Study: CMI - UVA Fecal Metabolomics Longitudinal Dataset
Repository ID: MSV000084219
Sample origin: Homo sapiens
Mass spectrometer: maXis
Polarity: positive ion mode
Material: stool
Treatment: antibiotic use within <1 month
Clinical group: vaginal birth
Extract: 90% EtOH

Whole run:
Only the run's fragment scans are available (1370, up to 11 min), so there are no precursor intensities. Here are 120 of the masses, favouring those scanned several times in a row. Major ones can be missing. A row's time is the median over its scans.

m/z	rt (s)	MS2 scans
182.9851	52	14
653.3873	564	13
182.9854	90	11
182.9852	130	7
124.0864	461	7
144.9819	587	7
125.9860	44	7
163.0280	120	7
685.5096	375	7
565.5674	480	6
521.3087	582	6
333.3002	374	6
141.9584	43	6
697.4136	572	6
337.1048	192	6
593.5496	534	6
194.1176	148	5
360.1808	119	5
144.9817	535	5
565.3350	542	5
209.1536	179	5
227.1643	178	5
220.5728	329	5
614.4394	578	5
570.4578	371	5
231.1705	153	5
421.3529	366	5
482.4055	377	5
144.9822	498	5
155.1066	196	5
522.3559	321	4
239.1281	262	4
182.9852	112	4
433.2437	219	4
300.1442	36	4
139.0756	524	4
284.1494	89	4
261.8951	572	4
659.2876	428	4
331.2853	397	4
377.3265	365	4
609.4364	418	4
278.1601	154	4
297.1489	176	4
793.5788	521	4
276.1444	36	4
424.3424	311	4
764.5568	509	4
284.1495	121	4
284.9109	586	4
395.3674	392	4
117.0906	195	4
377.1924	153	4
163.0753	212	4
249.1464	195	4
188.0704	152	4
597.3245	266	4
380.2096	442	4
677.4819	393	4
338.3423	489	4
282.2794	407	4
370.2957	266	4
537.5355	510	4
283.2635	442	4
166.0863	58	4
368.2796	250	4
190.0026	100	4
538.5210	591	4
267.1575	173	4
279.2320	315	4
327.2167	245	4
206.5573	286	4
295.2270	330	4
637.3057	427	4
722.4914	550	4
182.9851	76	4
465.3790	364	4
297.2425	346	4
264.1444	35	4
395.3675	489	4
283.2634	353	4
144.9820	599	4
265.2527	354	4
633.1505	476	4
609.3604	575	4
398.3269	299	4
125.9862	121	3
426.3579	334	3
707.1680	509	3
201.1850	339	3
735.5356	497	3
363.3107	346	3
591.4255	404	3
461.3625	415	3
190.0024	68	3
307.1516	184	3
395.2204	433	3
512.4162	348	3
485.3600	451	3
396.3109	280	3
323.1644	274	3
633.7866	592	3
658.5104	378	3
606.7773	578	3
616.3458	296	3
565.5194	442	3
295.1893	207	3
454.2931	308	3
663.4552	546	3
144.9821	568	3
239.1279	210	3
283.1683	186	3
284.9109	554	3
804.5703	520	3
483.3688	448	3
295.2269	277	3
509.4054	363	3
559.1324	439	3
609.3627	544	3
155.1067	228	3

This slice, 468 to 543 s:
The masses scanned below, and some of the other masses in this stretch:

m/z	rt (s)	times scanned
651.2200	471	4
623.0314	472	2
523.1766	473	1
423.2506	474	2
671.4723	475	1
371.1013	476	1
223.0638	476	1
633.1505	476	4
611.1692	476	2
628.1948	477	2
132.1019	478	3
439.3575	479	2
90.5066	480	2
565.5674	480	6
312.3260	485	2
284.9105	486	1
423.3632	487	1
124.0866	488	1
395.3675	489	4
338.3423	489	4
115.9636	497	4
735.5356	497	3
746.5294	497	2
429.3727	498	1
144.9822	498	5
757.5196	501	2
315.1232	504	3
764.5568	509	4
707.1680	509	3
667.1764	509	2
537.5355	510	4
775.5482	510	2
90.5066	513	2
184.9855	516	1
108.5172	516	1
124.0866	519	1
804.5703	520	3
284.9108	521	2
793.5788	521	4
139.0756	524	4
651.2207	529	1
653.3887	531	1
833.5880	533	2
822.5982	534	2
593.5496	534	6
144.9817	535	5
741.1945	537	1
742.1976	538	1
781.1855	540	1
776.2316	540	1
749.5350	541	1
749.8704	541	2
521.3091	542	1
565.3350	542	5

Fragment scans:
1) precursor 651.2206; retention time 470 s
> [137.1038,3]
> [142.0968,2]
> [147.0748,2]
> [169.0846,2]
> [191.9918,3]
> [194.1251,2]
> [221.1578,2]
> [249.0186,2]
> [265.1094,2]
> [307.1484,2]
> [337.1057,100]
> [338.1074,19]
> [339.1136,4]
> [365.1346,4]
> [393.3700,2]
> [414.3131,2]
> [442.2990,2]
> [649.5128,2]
Tentative composition C36H36NaO10+. Confidence 0.57.
Peak formulas, by exact mass:
- 337.1057: C20H17O5+

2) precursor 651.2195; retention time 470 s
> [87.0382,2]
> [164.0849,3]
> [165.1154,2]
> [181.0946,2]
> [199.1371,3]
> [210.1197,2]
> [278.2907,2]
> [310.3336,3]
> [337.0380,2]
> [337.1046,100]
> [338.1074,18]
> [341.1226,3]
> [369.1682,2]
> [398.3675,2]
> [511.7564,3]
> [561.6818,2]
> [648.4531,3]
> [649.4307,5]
Tentative composition C36H36NaO10+. A better scan would help confirm this. Confidence 0.81.
Peak formulas, by exact mass:
- 337.1046: C18H18NaO5+

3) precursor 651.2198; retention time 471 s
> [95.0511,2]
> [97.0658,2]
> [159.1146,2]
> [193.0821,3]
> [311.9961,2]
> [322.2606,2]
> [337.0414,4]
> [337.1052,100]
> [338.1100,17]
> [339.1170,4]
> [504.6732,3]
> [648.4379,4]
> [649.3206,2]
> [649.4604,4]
Tentative composition C36H36NaO10+. A better scan would help confirm this. Confidence 0.81.
Peak formulas, by exact mass:
- 339.1170: C27H15+

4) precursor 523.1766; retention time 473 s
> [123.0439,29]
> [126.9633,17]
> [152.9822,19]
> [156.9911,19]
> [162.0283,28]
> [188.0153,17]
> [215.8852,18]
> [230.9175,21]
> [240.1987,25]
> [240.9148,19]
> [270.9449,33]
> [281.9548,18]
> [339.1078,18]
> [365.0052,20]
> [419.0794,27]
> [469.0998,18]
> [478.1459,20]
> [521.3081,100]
Fragments with one fitting formula: 123.0439 C7H7O2+.

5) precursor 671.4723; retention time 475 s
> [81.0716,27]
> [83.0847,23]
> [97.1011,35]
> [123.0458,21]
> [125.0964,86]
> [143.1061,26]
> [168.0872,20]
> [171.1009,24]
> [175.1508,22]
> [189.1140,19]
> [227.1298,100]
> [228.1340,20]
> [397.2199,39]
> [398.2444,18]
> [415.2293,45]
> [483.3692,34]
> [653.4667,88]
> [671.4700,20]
Ion formula C37H67O10+; adduct and structure open. A better scan would help confirm this.

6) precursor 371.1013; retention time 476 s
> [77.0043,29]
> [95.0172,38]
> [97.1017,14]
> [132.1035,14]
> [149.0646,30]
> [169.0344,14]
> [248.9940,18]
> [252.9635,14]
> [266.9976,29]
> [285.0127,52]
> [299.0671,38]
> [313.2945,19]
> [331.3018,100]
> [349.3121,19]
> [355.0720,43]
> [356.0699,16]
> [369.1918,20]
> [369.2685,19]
Fragments with one fitting formula: 97.1017 C7H13+.

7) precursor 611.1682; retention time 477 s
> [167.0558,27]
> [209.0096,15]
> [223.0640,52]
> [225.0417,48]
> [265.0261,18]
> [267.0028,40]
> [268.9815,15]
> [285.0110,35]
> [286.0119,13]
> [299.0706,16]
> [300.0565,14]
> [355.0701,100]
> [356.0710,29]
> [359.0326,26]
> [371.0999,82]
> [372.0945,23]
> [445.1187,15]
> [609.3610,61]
Not annotated.

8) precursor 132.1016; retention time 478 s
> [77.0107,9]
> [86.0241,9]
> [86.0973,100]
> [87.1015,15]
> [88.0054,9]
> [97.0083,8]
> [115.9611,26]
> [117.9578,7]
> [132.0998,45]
[M+H]+ of C6H13NO2; a weak lead is Leucine, CC(C)CC(N)C(=O)O or something close to it. Confidence 0.59. Class: Carboxylic acids and derivatives. A better scan would help confirm this.
Peak formulas, by exact mass:
- 86.0973: C5H12N+ (CH2O2 lost)

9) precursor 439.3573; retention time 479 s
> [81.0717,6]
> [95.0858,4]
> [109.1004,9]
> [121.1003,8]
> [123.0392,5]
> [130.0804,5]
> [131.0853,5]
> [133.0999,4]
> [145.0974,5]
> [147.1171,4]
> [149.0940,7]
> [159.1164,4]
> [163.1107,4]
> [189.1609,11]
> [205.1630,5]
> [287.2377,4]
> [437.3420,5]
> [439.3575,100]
Ion formula C30H47O2+; adduct and structure open.

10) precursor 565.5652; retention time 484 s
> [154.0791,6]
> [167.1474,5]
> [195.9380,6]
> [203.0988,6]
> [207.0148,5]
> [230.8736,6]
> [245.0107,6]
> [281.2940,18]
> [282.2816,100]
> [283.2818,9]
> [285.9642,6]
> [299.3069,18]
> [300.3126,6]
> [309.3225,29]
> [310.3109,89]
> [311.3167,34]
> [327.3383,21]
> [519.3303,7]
Ion formula C36H73N2O2+; adduct and structure open. A better scan would help confirm this.

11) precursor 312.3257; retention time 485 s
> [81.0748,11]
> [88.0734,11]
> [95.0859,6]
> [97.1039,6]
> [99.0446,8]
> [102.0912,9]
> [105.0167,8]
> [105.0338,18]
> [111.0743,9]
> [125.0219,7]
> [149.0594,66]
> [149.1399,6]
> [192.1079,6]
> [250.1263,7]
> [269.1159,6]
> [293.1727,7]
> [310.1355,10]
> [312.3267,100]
Ion formula C20H42NO+; adduct and structure open. A better scan would help confirm this.

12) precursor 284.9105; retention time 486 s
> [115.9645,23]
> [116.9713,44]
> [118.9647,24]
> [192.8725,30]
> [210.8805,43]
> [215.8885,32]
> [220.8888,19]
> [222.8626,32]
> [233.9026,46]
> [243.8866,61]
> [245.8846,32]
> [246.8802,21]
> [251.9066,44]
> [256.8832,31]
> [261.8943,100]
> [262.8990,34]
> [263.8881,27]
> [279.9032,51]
Reads as inorganic or metal-containing ion. Confidence 0.65.

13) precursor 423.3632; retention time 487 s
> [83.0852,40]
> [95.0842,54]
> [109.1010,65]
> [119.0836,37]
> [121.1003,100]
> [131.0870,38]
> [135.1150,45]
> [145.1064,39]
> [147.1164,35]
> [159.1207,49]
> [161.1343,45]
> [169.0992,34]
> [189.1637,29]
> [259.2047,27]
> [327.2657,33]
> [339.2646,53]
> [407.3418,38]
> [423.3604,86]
Ion formula C30H47O+; adduct and structure open. A better scan would help confirm this. Some main peaks are unassigned, so the spectrum may be mixed.

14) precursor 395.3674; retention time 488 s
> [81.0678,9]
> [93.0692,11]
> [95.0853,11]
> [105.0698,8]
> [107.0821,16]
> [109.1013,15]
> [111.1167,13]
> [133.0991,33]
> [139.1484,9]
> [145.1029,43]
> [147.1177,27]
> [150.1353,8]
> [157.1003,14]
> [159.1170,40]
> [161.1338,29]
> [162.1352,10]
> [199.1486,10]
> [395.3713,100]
Fragments with one fitting formula: 159.1170 C12H15+, 157.1003 C12H13+, 139.1484 C10H19+, 111.1167 C8H15+, 109.1013 C8H13+, 105.0698 C8H9+, 95.0853 C7H11+, 93.0692 C7H9+.

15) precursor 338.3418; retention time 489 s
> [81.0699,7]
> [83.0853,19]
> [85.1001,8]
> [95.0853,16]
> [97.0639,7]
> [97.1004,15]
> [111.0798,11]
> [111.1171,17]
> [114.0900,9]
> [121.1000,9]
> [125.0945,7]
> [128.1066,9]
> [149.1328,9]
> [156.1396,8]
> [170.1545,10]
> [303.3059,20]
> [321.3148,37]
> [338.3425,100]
Ion C22H44NO+, likely [M+H]+ of C22H43NO; structure open. Confidence 0.97. Class: Fatty Acyls.
Peak formulas, by exact mass:
- 81.0699: C6H9+
- 83.0853: C6H11+
- 85.1001: C6H13+
- 95.0853: C7H11+
- 97.0639: C6H9O+
- 97.1004: C7H13+
- 111.0798: C7H11O+
- 111.1171: C8H15+
- 121.1000: C9H13+
- 128.1066: C7H14NO+
- 149.1328: C11H17+
- 170.1545: C10H20NO+ (C12H24 lost)
- 321.3148: C22H41O+ (NH3 lost)
- 338.3425: C22H44NO+ (precursor)

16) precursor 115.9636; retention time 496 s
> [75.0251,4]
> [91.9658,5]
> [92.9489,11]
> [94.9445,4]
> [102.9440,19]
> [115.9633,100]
Reads as inorganic or metal-containing ion. Confidence 0.65.

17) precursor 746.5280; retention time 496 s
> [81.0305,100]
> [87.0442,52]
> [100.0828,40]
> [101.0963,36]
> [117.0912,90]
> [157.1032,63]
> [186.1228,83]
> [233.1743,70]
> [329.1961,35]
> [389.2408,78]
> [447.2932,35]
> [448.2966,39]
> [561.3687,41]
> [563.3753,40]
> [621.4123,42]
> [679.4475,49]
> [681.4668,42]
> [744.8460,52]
Fragments with one fitting formula: 117.0912 C6H13O2+, 101.0963 C6H13O+, 87.0442 C4H7O2+.

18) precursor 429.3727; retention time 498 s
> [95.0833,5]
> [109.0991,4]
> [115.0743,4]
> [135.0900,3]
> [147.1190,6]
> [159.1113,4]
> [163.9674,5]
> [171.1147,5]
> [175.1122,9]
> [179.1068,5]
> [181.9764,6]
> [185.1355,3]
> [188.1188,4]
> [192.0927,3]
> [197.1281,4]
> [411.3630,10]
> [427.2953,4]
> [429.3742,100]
Ion formula C29H49O2+; adduct and structure open.

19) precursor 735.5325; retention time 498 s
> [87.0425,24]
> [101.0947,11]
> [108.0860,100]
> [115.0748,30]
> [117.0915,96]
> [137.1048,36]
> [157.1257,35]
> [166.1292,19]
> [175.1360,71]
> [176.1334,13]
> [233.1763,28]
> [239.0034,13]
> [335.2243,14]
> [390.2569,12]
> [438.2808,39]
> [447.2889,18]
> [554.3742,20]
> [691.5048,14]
Fragments with one fitting formula: 117.0915 C6H13O2+.

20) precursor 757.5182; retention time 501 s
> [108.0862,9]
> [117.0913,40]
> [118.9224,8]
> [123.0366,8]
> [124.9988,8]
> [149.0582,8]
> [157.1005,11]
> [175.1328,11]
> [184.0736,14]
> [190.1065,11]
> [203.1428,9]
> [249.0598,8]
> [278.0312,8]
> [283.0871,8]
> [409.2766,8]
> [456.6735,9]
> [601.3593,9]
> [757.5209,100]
Fragments with one fitting formula: 157.1005 C12H13+, 117.0913 C6H13O2+.

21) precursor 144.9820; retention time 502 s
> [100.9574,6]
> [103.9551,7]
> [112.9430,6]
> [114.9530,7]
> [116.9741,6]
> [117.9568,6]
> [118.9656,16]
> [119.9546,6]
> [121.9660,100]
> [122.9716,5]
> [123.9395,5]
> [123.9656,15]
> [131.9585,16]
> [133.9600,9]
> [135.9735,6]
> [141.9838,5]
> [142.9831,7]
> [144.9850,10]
Reads as inorganic or metal-containing ion. Confidence 0.80.

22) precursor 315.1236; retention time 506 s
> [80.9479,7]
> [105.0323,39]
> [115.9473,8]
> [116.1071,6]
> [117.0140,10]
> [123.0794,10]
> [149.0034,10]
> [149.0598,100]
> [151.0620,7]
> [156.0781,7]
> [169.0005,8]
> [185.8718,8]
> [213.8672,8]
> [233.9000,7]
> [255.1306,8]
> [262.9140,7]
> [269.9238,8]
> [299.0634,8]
Tentative composition C18H19O5+. Confidence 0.50.
Structure candidates for C18H18O5 [M+H]+, most likely first:
- Diethylene glycol dibenzoate, O=C(OCCOCCOC(=O)c1ccccc1)c1ccccc1, p=42%
- other, p=58%
Peak formulas, by exact mass:
- 105.0323: C7H5O+
- 123.0794: C8H11O+ (C10H8O4 lost)
- 149.0598: C9H9O2+ (C9H10O3 lost)

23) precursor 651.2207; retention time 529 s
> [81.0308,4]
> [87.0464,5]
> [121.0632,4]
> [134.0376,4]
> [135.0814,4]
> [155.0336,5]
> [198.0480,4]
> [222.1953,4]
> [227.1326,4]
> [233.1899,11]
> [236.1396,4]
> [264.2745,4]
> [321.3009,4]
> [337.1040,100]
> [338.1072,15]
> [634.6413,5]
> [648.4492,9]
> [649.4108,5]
Ion formula C36H36NaO10+; adduct and structure open. Confidence 0.91.
Peak formulas, by exact mass:
- 155.0336: C7H7O4+
- 233.1899: C16H25O+
- 337.1040: C18H18NaO5+

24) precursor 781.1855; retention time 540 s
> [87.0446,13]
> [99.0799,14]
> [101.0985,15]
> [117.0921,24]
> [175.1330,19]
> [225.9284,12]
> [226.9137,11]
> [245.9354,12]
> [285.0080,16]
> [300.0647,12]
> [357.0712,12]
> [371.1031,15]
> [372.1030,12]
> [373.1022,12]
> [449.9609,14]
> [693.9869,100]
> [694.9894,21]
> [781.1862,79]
Fragments with one fitting formula: 87.0446 C4H7O2+.

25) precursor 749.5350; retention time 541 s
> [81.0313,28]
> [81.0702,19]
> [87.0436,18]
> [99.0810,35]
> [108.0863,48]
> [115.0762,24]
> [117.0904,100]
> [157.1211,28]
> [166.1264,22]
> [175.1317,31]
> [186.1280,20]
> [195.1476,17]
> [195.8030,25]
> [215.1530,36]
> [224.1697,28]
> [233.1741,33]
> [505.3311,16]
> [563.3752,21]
Fragments with one fitting formula: 99.0810 C6H11O+, 87.0436 C4H7O2+, 81.0702 C6H9+.

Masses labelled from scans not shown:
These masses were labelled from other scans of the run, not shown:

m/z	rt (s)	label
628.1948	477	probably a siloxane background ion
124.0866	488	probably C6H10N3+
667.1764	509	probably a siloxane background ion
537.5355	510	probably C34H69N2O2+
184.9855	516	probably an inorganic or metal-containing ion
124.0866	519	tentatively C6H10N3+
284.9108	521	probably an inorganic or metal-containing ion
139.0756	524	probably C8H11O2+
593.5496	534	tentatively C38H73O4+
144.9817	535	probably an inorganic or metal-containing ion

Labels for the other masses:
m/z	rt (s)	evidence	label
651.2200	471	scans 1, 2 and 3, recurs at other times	tentatively C36H36NaO10+ (perhaps background, or a peak's tail)
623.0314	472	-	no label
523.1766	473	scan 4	no label
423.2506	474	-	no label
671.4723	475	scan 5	probably C37H67O10+
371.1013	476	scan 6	no label
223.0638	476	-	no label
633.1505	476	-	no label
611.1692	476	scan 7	no label
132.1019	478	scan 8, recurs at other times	tentatively Leucine or an isomer, C6H13NO2 [M+H]+ (perhaps background, or a peak's tail)
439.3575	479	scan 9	probably C30H47O2+
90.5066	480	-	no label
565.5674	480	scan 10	probably C36H73N2O2+
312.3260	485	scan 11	probably C20H42NO+
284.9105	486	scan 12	probably an inorganic or metal-containing ion
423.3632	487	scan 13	probably C30H47O+ (the spectrum may be mixed)
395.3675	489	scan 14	no label
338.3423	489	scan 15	probably C22H43NO [M+H]+
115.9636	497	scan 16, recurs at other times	probably an inorganic or metal-containing ion (perhaps background, or a peak's tail)
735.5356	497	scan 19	no label
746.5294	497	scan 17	no label
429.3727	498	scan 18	probably C29H49O2+
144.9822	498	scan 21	probably an inorganic or metal-containing ion
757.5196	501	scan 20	no label
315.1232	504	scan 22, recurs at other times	tentatively C18H19O5+ (perhaps background, or a peak's tail)
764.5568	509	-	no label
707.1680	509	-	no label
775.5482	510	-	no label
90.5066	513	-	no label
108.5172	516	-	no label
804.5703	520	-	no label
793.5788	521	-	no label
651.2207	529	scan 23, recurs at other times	C36H36NaO10+ (perhaps background, or a peak's tail)
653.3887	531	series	probably an ethoxylated polymer, in a series with steps of C2H4O
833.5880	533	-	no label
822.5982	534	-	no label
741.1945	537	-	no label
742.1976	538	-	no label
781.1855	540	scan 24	no label
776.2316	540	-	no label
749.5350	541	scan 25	no label
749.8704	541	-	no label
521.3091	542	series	probably an ethoxylated polymer, in a series with steps of C2H4O
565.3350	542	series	probably an ethoxylated polymer, in a series with steps of C2H4O